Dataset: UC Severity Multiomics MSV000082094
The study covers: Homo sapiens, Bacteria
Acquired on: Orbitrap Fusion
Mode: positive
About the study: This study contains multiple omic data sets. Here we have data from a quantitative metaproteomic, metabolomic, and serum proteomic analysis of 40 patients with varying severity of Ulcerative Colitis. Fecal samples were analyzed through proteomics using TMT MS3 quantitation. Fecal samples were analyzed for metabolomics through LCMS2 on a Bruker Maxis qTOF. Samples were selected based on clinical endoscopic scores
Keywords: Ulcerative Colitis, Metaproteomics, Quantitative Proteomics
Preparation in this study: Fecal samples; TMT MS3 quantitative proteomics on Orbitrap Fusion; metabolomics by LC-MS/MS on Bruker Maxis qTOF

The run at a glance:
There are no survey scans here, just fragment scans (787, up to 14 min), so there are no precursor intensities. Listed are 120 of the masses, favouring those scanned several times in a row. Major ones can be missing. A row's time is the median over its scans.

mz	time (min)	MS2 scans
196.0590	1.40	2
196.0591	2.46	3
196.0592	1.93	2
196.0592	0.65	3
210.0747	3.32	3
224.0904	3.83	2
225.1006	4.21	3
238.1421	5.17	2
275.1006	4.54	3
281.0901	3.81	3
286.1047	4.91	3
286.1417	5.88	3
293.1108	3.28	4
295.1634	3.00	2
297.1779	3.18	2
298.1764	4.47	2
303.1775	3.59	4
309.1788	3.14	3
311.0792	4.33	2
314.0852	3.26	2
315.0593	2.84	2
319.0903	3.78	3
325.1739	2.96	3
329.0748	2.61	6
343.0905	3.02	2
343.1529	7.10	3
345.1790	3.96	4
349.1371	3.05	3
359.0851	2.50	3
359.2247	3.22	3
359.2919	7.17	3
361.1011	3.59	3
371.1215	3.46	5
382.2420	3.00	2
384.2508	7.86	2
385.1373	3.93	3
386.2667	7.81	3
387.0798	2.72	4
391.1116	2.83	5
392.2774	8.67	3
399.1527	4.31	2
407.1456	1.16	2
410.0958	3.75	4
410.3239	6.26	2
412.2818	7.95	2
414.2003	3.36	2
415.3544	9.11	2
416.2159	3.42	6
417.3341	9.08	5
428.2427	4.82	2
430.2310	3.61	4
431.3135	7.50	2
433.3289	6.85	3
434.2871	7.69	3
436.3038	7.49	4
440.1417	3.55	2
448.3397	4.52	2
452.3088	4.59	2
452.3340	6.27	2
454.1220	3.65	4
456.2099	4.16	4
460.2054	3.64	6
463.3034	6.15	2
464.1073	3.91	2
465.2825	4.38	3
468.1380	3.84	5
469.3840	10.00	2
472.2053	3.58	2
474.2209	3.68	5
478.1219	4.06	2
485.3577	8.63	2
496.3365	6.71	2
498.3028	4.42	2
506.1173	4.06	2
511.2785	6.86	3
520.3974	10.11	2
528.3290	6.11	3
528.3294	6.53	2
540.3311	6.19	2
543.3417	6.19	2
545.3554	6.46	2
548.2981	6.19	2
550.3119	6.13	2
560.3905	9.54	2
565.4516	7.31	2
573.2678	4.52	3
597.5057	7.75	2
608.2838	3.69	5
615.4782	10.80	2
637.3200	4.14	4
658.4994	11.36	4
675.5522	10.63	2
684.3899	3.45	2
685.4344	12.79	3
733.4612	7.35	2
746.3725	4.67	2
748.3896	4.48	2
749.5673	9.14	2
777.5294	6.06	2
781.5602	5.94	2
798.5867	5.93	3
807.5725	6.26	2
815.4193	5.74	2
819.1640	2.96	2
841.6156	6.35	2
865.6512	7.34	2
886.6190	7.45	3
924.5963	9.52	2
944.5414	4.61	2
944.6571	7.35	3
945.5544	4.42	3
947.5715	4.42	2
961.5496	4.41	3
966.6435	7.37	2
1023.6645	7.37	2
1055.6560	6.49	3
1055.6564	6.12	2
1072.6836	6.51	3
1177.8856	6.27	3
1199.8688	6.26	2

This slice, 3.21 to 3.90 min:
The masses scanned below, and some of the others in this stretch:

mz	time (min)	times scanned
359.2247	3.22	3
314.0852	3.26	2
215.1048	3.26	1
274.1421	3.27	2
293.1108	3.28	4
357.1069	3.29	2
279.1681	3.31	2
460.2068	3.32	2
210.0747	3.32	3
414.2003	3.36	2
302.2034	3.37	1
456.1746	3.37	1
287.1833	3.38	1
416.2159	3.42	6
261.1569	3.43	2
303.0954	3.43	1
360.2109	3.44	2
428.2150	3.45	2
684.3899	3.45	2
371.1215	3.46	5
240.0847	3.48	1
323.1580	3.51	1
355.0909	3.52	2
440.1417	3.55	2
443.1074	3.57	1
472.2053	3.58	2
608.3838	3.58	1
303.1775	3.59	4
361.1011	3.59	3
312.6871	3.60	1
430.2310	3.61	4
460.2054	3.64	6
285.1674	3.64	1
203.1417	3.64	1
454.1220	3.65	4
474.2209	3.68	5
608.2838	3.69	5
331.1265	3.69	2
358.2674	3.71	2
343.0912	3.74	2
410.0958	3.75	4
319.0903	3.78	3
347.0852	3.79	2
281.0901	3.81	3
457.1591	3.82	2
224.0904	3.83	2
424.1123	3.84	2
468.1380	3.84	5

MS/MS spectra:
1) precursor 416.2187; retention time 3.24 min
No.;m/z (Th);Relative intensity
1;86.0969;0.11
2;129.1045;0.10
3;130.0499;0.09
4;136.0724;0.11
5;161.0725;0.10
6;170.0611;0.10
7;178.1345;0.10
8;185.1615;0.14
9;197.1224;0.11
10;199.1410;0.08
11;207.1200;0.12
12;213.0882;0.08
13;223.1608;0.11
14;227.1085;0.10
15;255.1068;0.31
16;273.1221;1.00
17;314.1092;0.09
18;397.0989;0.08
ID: Small ions: 130.0499 C5H8NO3+.

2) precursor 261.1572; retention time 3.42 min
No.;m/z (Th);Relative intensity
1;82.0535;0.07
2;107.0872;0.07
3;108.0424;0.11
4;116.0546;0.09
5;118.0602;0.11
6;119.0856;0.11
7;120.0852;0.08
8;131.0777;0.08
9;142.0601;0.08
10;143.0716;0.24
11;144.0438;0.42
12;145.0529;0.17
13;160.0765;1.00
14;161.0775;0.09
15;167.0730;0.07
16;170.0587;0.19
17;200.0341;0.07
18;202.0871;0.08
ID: Small ions: 119.0856 C9H11+.

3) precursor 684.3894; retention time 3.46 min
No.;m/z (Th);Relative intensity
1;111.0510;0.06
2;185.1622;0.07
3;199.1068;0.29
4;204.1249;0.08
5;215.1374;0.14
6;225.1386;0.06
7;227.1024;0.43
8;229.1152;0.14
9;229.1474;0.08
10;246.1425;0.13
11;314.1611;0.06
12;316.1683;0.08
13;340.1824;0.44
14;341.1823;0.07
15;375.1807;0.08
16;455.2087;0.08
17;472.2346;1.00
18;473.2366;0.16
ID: Ion C31H54N7O10+, likely [M+H]+ of C31H53N7O10; structure open. Estimated probability 0.93. Likely class: Carboxylic acids and derivatives.
Peak assignments:
m/z 199.1068 C9H15N2O3+
m/z 225.1386 C15H17N2+
m/z 314.1611 C16H20N5O2+
m/z 316.1683 C22H22NO+
m/z 340.1824 C11H26N5O7+
m/z 455.2087 C15H31N6O10+
m/z 472.2346 C15H34N7O10+

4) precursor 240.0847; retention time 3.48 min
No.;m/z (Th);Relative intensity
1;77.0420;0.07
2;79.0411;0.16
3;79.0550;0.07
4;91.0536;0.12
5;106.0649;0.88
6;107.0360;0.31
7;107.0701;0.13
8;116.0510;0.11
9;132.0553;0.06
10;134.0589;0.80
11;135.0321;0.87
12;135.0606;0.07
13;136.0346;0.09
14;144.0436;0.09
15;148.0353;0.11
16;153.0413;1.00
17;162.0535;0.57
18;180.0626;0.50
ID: Ion C11H14NO5+, likely [M+H]+ of C11H13NO5; structure open. Estimated probability 0.96. Likely class: Carboxylic acids and derivatives.
Peak assignments:
m/z 79.0411 C5H5N+•
m/z 79.0550 C6H7+
m/z 91.0536 C7H7+
m/z 106.0649 C7H8N+
m/z 107.0360 C6H5NO+•
m/z 134.0589 C8H8NO+
m/z 135.0321 C7H5NO2+•
m/z 144.0436 C9H6NO+
m/z 153.0413 C7H7NO3+•
m/z 162.0535 C9H8NO2+ (C2H6O3 lost)

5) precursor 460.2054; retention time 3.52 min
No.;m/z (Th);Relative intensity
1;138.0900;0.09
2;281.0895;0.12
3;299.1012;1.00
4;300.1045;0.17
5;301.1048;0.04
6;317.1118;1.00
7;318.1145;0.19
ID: Best ion formula, uncertain: C23H30N3O7+. Estimated probability 0.73.
Peak assignments:
m/z 138.0900 C8H12NO+
m/z 281.0895 C13H15NO6+•
m/z 299.1012 C16H15N2O4+
m/z 317.1118 C16H17N2O5+

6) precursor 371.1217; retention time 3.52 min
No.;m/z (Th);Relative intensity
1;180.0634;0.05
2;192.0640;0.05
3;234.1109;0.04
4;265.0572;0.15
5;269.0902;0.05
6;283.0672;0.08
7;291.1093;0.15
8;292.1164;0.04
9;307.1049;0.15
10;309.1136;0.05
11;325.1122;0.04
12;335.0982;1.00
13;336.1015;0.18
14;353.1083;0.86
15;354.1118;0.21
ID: Best ion formula, uncertain: C19H19N2O6+. A better scan would help confirm this.

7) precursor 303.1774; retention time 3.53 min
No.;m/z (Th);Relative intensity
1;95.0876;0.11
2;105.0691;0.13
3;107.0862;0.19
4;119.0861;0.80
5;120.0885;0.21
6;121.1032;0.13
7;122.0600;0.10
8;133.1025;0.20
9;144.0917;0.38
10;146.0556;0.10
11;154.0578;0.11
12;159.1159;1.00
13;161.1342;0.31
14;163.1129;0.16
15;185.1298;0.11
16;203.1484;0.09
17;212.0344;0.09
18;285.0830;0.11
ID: Best ion formula, uncertain: C15H27O6+. A better scan would help confirm this. Estimated probability 0.67.
Peak assignments:
m/z 105.0691 C8H9+
m/z 107.0862 C8H11+
m/z 119.0861 C9H11+
m/z 159.1159 C12H15+

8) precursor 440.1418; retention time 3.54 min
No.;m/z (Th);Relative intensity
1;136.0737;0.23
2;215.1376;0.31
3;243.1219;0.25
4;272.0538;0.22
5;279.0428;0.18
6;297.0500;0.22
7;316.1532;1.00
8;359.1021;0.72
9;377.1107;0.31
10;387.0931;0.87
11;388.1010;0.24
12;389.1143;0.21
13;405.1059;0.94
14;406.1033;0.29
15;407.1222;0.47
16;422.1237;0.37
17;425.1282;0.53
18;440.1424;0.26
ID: Best ion formula, uncertain: C22H22N3O7+.

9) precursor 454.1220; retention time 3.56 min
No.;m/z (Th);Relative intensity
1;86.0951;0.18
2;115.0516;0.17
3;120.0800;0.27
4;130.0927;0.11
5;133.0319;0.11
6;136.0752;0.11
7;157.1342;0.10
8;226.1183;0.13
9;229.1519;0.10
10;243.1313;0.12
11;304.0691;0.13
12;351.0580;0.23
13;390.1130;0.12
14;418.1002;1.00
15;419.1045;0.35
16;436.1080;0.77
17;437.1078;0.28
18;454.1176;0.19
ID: Small ions: 136.0752 C8H10NO+, 120.0800 C8H10N+.

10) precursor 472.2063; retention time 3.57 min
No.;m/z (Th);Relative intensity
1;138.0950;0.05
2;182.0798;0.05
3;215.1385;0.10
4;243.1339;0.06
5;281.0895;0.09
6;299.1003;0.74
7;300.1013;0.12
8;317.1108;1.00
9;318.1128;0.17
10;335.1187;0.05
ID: Best ion formula, uncertain: C24H30N3O7+.

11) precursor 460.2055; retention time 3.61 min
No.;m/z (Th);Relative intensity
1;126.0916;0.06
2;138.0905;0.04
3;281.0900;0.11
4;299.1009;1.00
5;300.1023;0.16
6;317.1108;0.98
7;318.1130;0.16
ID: Best ion formula, uncertain: C23H30N3O7+.

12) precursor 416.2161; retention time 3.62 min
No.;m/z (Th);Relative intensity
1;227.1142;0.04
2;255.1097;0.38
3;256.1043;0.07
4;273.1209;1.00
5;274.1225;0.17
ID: Best ion formula, uncertain: C22H30N3O5+.

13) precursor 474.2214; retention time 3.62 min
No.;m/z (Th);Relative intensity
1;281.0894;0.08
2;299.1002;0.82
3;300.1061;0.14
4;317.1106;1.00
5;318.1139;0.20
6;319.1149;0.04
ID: Composition C24H32N3O7+; not identified further.

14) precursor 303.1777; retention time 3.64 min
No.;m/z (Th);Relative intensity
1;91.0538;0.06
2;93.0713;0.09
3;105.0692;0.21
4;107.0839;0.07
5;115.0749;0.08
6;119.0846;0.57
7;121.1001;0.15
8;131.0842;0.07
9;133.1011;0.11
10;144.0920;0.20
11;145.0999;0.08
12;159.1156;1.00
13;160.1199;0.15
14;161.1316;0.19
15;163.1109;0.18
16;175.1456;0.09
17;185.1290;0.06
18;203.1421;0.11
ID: Best ion formula, uncertain: C15H27O6+. Estimated probability 0.75.
Peak assignments:
m/z 91.0538 C7H7+
m/z 105.0692 C8H9+
m/z 115.0749 C6H11O2+
m/z 119.0846 C9H11+
m/z 121.1001 C9H13+
m/z 131.0842 C10H11+
m/z 133.1011 C10H13+
m/z 144.0920 C11H12+•
m/z 145.0999 C11H13+
m/z 159.1156 C12H15+
m/z 161.1316 C12H17+
m/z 163.1109 C11H15O+
m/z 203.1421 C14H19O+

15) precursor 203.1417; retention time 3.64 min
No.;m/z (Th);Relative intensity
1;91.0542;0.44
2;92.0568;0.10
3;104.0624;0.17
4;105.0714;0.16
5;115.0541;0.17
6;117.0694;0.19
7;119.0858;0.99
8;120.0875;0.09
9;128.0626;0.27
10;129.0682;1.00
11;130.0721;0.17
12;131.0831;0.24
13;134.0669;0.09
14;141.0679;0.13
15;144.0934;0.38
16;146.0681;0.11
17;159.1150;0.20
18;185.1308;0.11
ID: Best ion formula, uncertain: C14H19O+. This spectrum alone may not be enough to confirm it. Estimated probability 0.83.
Peak assignments:
m/z 91.0542 C7H7+
m/z 104.0624 C8H8+•
m/z 115.0541 C9H7+ (C5H12O lost)
m/z 117.0694 C9H9+ (C5H10O lost)
m/z 119.0858 C9H11+ (C5H8O lost)
m/z 128.0626 C10H8+•
m/z 144.0934 C11H12+•

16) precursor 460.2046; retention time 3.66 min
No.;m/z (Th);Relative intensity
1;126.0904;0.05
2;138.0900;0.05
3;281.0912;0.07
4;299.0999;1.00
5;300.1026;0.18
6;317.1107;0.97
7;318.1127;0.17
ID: Best ion formula, uncertain: C23H30N3O7+.

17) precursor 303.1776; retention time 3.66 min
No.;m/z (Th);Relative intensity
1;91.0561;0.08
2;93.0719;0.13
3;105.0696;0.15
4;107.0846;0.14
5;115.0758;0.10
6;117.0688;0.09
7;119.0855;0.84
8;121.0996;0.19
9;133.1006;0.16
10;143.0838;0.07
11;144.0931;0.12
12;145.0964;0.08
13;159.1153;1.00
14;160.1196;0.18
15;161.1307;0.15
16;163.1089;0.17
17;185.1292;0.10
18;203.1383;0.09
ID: Small ions: 145.0964 C6H13N2O2+, 133.1006 C10H13+, 119.0855 C9H11+, 107.0846 C8H11+, 105.0696 C8H9+.

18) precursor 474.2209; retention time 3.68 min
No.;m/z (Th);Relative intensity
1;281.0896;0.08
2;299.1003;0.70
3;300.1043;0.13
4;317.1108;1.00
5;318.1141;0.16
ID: Composition C24H32N3O7+; not identified further.

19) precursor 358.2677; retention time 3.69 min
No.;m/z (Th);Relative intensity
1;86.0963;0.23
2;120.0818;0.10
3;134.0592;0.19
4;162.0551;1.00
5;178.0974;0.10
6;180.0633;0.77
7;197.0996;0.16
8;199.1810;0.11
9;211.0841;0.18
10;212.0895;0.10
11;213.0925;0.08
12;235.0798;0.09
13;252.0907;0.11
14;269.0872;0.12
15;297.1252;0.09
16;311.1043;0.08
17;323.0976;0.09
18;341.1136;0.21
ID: Small ions: 86.0963 C5H12N+.

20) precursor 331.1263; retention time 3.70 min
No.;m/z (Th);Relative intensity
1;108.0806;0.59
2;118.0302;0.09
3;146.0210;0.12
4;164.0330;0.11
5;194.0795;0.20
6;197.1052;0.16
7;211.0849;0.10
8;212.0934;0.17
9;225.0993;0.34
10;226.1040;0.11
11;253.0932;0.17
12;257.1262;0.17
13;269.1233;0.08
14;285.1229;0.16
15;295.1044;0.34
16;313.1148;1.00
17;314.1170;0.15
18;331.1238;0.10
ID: Best ion formula, uncertain: C17H19N2O5+. This spectrum alone may not be enough to confirm it.

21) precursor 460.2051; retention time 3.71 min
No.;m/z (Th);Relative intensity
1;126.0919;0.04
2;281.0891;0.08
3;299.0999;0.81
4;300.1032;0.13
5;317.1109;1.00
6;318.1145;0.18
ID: Best ion formula, uncertain: C23H30N3O7+.

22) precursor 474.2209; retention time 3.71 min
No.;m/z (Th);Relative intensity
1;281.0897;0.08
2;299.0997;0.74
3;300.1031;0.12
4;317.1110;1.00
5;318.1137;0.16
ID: Composition C24H32N3O7+; not identified further. Estimated probability 0.96.
Peak assignments:
m/z 299.0997 C13H17NO7+•
m/z 317.1110 C16H17N2O5+

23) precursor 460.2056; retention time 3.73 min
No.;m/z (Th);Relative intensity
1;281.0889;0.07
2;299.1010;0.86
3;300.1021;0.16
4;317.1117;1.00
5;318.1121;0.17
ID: Best ion formula, uncertain: C23H30N3O7+. Estimated probability 0.73.
Peak assignments:
m/z 299.1010 C16H15N2O4+
m/z 317.1117 C16H17N2O5+

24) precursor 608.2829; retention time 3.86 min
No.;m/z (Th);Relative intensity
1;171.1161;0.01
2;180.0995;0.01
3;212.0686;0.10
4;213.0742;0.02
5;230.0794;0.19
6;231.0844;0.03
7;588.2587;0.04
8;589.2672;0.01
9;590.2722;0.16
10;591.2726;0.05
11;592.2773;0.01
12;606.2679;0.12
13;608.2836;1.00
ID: No confident match or formula.

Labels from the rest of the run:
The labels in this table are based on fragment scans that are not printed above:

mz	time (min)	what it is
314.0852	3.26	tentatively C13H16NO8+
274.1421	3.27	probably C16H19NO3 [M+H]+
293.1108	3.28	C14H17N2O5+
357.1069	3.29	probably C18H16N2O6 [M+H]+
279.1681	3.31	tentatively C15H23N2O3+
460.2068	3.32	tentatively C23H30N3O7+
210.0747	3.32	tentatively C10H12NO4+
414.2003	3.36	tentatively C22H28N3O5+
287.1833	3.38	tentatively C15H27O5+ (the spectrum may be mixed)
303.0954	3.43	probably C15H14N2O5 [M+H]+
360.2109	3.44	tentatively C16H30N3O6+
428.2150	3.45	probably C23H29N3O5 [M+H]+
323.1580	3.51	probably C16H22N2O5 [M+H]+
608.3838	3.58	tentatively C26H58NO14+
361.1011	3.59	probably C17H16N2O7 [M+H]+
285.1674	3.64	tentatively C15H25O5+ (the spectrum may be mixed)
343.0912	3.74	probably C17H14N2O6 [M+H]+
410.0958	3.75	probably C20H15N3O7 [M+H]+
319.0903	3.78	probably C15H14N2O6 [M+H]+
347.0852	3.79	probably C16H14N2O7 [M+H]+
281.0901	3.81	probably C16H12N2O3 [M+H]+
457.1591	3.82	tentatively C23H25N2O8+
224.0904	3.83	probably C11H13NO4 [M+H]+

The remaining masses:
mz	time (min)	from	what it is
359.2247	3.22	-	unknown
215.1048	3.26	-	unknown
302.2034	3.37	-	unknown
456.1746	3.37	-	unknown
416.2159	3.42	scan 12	tentatively C22H30N3O5+
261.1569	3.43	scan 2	unknown
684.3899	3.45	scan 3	probably C31H53N7O10 [M+H]+
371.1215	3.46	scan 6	tentatively C19H19N2O6+
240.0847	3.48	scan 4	probably C11H13NO5 [M+H]+
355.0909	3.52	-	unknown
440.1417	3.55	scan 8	tentatively C22H22N3O7+
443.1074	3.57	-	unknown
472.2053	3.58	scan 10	tentatively C24H30N3O7+
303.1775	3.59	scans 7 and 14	tentatively C15H27O6+
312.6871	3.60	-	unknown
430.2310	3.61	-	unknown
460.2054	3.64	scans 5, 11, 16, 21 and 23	tentatively C23H30N3O7+
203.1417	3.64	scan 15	tentatively C14H19O+
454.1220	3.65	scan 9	unknown
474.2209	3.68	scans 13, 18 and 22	probably C24H32N3O7+
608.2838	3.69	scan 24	unknown
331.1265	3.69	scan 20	tentatively C17H19N2O5+
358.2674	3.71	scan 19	unknown
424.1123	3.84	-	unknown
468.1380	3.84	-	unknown